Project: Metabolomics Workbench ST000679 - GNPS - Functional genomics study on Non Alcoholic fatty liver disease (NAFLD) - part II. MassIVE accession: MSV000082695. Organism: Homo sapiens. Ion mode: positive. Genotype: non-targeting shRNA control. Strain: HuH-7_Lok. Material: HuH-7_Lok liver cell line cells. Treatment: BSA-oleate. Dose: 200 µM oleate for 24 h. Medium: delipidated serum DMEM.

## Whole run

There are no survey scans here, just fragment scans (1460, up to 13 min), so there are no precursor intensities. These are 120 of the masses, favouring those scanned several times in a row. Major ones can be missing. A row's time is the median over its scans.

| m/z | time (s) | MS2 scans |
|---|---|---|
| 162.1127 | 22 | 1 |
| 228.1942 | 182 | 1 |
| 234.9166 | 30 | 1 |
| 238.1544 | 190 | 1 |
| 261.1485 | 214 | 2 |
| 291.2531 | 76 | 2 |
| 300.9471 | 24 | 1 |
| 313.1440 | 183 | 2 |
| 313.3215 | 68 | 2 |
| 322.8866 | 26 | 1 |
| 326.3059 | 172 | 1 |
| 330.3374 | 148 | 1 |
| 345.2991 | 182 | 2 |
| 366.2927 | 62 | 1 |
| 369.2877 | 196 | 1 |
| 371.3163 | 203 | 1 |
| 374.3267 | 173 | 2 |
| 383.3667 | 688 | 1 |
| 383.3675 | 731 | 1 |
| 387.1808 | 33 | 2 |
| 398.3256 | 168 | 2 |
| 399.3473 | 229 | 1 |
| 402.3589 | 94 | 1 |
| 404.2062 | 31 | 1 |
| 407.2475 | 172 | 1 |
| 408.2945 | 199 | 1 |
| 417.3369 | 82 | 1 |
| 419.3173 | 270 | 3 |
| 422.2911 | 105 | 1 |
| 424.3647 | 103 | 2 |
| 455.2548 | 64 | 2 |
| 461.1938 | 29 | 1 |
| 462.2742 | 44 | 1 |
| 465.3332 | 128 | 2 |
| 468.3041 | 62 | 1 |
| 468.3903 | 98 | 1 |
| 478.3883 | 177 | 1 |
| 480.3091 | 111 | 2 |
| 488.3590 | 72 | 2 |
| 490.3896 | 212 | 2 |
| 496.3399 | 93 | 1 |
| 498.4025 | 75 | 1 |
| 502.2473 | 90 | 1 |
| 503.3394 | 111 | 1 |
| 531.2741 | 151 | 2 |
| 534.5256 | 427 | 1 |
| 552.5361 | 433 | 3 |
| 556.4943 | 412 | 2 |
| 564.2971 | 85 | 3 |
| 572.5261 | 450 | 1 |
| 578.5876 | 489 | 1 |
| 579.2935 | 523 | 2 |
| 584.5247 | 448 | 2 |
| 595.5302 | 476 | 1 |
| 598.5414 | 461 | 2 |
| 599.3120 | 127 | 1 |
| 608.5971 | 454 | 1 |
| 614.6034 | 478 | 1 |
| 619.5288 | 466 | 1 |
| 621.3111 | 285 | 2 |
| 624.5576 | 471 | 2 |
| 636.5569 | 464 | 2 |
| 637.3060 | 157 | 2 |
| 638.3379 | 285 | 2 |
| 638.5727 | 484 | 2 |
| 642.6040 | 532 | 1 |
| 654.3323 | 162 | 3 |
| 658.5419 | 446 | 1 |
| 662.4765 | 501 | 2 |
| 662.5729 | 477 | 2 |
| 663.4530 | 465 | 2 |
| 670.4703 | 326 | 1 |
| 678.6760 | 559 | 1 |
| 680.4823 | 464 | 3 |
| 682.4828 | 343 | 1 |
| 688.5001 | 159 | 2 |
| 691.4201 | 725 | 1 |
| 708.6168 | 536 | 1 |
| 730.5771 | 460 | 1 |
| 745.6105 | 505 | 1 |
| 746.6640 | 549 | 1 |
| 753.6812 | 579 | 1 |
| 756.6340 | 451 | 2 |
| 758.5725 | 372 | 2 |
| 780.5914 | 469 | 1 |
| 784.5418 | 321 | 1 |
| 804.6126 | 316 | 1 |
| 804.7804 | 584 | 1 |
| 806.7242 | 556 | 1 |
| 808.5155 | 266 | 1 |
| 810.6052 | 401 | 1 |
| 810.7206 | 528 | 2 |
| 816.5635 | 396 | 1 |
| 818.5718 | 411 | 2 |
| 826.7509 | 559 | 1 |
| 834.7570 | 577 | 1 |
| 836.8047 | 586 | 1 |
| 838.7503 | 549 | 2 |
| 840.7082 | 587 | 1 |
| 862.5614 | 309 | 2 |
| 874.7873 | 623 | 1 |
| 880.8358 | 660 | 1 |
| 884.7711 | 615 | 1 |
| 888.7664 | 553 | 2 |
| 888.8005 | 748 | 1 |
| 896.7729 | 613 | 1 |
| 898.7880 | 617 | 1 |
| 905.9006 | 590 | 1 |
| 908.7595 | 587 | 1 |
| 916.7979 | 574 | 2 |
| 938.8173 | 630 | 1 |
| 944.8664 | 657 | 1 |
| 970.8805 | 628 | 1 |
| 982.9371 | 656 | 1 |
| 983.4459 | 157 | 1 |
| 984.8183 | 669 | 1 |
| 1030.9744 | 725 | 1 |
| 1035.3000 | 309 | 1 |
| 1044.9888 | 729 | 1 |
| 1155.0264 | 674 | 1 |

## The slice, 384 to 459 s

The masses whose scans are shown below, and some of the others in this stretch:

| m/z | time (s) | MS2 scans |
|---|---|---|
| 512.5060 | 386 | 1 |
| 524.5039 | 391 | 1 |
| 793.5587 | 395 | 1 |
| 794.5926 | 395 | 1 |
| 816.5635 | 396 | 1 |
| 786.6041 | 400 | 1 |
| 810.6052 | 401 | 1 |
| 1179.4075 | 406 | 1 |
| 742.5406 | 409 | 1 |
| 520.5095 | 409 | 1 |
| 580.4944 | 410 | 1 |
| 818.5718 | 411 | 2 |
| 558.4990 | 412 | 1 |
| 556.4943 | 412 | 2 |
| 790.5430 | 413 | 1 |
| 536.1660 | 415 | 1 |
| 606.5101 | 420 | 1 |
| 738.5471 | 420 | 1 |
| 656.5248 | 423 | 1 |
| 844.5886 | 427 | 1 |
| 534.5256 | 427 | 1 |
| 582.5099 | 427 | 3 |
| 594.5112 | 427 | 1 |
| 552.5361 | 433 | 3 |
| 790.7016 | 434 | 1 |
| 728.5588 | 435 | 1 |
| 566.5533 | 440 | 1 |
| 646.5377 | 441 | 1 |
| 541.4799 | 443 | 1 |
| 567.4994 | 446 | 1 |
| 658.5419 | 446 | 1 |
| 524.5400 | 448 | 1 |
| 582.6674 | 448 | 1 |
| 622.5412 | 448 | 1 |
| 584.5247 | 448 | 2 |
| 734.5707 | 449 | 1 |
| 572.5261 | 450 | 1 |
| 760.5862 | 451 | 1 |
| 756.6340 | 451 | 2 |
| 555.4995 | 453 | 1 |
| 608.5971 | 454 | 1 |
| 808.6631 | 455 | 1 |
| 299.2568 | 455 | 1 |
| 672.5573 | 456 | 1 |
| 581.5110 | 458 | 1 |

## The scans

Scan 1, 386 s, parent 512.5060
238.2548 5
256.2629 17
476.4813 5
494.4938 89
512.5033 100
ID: Lipid Cer 32:0;O2 (C32H65NO3, [M+H]+); chains and positions are not fixed.
Peaks: 256.2629 = C16H34NO+; 476.4813 = C32H62NO+; 494.4938 = C32H64NO2+; 512.5033 = C32H66NO3+ (precursor)

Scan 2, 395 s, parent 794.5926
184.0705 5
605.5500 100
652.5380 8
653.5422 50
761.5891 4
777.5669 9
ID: Level 3: PG 36:1 | C42H81O10P | [M+NH4]+.
Peaks: 605.5500 = C39H73O4+; 777.5669 = C42H82O10P+

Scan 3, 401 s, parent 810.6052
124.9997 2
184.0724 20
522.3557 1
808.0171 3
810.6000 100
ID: Lipid: PC 38:4 (C46H84NO8P, [M+H]+).
Peaks: 124.9997 = C2H6O4P+; 184.0724 = C5H15NO4P+; 522.3557 = C26H53NO7P+; 810.6000 = C46H85NO8P+ (precursor)

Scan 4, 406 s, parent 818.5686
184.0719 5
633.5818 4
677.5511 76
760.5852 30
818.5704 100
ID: Composition C47H81NO8P+; not identified further.
Peaks: 633.5818 = C41H77O4+; 677.5511 = C45H73O4+; 818.5704 = C47H81NO8P+ (precursor)

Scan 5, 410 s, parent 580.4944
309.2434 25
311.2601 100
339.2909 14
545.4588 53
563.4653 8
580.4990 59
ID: Formula only (level 4): ion C35H66NO5+; adduct uncertain.
Peaks: 309.2434 = C19H33O3+; 311.2601 = C22H33N+•; 339.2909 = C21H39O3+; 545.4588 = C35H61O4+; 563.4653 = C35H63O5+; 580.4990 = C35H66NO5+ (precursor)

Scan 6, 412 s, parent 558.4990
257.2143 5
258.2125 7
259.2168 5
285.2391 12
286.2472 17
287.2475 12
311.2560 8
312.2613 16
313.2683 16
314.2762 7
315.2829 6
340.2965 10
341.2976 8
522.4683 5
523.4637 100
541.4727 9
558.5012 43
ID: Tentative composition C33H66NO5+. The selected precursor is its M+2 isotope peak.

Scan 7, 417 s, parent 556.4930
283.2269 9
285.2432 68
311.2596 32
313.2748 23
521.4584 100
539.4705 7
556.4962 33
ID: Lipid: DG 30:1 (C33H62O5, [M+NH4]+).
Peaks: 283.2269 = C17H31O3+; 285.2432 = C17H33O3+; 311.2596 = C19H35O3+; 313.2748 = C19H37O3+; 521.4584 = C33H61O4+; 556.4962 = C33H66NO5+ (precursor)

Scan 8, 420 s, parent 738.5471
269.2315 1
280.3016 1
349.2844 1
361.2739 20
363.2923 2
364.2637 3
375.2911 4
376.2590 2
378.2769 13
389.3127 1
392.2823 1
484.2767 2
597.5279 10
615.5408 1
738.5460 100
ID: Ion C42H77NO7P+, likely [M+H]+ of C42H76NO7P; structure open. Likely class: Glycerophospholipids.
Peaks: 361.2739 = C23H37O3+; 363.2923 = C26H37N+•; 364.2637 = C25H34NO+; 375.2911 = C24H39O3+; 376.2590 = C19H39NO4P+; 378.2769 = C19H41NO4P+; 738.5460 = C42H77NO7P+ (precursor)

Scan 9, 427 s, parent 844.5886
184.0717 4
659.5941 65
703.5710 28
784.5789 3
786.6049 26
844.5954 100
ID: Precursor ion composition C49H83NO8P+; no structure assigned.
Peaks: 659.5941 = C43H79O4+

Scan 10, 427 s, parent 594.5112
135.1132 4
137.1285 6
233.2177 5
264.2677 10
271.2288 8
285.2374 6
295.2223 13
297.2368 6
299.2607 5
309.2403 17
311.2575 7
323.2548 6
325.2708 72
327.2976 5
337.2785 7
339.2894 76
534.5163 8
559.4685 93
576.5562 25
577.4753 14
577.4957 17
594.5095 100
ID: Tentative composition C36H68NO5+. This scan alone may not settle the call.

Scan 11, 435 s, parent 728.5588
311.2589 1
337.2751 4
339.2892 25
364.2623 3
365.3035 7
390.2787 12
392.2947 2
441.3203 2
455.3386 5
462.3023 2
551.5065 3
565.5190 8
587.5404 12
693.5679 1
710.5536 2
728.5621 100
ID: Ion C41H79NO7P+, likely [M+H]+ of C41H78NO7P; structure open.
Peaks: 311.2589 = C19H35O3+; 337.2751 = C21H37O3+; 339.2892 = C21H39O3+; 365.3035 = C23H41O3+; 565.5190 = C36H69O4+; 587.5404 = C39H71O3+; 728.5621 = C41H79NO7P+ (precursor)

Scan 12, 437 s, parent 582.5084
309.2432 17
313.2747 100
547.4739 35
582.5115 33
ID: Lipid: DG 16:0_16:2 (C35H64O5, [M+NH4]+).
Peaks: 309.2432 = C19H33O3+; 313.2747 = C19H37O3+; 547.4739 = C35H63O4+; 582.5115 = C35H68NO5+ (precursor)

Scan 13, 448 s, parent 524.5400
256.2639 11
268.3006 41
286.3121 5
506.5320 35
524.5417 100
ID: Ion C34H70NO2+, likely [M+H]+ of C34H69NO2; structure open.
Peaks: 256.2639 = C16H34NO+; 268.3006 = C18H38N+; 286.3121 = C18H40NO+; 506.5320 = C34H68NO+; 524.5417 = C34H70NO2+ (precursor)

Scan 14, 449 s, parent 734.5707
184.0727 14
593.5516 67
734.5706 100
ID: Composition C40H81NO8P+; not identified further.
Peaks: 184.0727 = C5H15NO4P+; 593.5516 = C38H73O4+; 734.5706 = C40H81NO8P+ (precursor)

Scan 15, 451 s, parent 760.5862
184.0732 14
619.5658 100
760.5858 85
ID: Composition C42H83NO8P+; not identified further.
Peaks: 184.0732 = C5H15NO4P+; 619.5658 = C40H75O4+; 760.5858 = C42H83NO8P+ (precursor)

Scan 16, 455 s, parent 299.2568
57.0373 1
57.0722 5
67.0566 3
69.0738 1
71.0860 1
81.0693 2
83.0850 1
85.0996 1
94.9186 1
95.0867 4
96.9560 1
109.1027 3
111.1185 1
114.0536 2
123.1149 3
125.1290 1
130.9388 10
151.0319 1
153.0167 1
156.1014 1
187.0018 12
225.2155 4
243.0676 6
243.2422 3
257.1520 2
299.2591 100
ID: Fragments with one fitting formula: 83.0850 C6H11+, 81.0693 C6H9+, 71.0860 C5H11+. No formula scored well. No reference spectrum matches.

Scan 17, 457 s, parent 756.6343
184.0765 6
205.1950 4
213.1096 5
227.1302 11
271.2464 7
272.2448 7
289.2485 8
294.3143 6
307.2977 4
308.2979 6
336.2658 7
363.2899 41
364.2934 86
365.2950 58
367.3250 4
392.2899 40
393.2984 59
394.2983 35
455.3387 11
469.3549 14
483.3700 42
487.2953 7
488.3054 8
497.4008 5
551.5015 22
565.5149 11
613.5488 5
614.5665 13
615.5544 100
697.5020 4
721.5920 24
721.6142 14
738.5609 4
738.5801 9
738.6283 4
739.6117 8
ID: Ion C44H86NO8+, likely [M+H]+ of C44H85NO8; structure open. This scan alone may not settle the call.
Peaks: 184.0765 = C12H10NO+; 205.1950 = C15H25+; 227.1302 = C15H17NO+•; 294.3143 = C20H40N+; 363.2899 = C23H39O3+; 392.2899 = C24H40O4+•; 393.2984 = C24H41O4+; 455.3387 = C26H47O6+; 469.3549 = C27H49O6+; 483.3700 = C28H51O6+; 551.5015 = C35H67O4+; 614.5665 = C41H74O3+•; 615.5544 = C37H75O6+; 738.6283 = C44H84NO7+; 739.6117 = C44H83O8+

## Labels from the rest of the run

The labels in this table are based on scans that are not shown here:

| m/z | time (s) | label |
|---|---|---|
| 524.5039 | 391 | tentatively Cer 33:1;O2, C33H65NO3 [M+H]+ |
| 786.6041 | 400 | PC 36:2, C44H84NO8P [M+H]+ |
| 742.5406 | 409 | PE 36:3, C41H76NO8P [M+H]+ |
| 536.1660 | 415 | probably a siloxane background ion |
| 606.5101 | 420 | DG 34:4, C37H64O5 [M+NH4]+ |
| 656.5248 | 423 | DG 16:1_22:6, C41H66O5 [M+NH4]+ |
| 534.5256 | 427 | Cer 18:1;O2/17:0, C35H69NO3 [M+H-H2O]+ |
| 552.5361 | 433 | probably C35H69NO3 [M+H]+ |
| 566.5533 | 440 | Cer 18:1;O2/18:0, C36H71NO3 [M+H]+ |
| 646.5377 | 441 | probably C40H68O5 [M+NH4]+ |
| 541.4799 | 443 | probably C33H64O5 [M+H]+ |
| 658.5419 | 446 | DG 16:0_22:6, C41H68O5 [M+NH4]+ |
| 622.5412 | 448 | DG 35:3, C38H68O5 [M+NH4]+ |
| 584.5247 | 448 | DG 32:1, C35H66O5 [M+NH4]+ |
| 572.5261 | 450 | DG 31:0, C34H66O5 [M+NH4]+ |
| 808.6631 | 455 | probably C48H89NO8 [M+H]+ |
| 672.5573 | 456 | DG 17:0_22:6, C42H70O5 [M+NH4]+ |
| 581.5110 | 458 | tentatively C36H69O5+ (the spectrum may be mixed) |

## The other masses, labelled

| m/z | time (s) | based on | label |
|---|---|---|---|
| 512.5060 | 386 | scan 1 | Cer 32:0;O2, C32H65NO3 [M+H]+ |
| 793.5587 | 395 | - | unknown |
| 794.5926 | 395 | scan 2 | PG 36:1 or its isomer BMP, C42H81O10P [M+NH4]+ |
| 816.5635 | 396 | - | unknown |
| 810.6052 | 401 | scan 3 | PC 38:4, C46H84NO8P [M+H]+ |
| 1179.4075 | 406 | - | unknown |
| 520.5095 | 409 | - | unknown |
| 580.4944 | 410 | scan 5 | C35H66NO5+ |
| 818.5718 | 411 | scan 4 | C47H81NO8P+ |
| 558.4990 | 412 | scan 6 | perhaps an isotope peak of C33H66NO5+ |
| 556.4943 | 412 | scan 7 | DG 30:1, C33H62O5 [M+NH4]+ |
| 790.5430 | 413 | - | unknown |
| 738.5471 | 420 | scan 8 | probably C42H76NO7P [M+H]+ |
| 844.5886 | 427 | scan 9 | C49H83NO8P+ |
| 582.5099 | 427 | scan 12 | DG 16:0_16:2, C35H64O5 [M+NH4]+ |
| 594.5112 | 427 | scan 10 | tentatively C36H68NO5+ |
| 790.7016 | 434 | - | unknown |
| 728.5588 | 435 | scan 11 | probably C41H78NO7P [M+H]+ |
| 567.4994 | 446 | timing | probably [M+H]+ of the molecule that gives 584.5247 (DG 32:1) |
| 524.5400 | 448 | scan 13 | probably C34H69NO2 [M+H]+ |
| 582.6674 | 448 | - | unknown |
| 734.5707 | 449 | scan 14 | C40H81NO8P+ |
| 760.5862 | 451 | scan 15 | C42H83NO8P+ |
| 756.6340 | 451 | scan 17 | probably C44H85NO8 [M+H]+ |
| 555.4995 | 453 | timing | probably [M+H]+ of the molecule that gives 572.5261 (DG 31:0) |
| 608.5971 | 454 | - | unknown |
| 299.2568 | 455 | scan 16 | unknown |

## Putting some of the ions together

- At 448 s, 2 masses probably come from one molecule, DG 32:1 (C35H66O5): 584.5247 [M+NH4]+ and 567.4994 [M+H]+.
- At 450 s, 2 masses probably come from one molecule, DG 31:0 (C34H66O5): 572.5261 [M+NH4]+ and 555.4995 [M+H]+.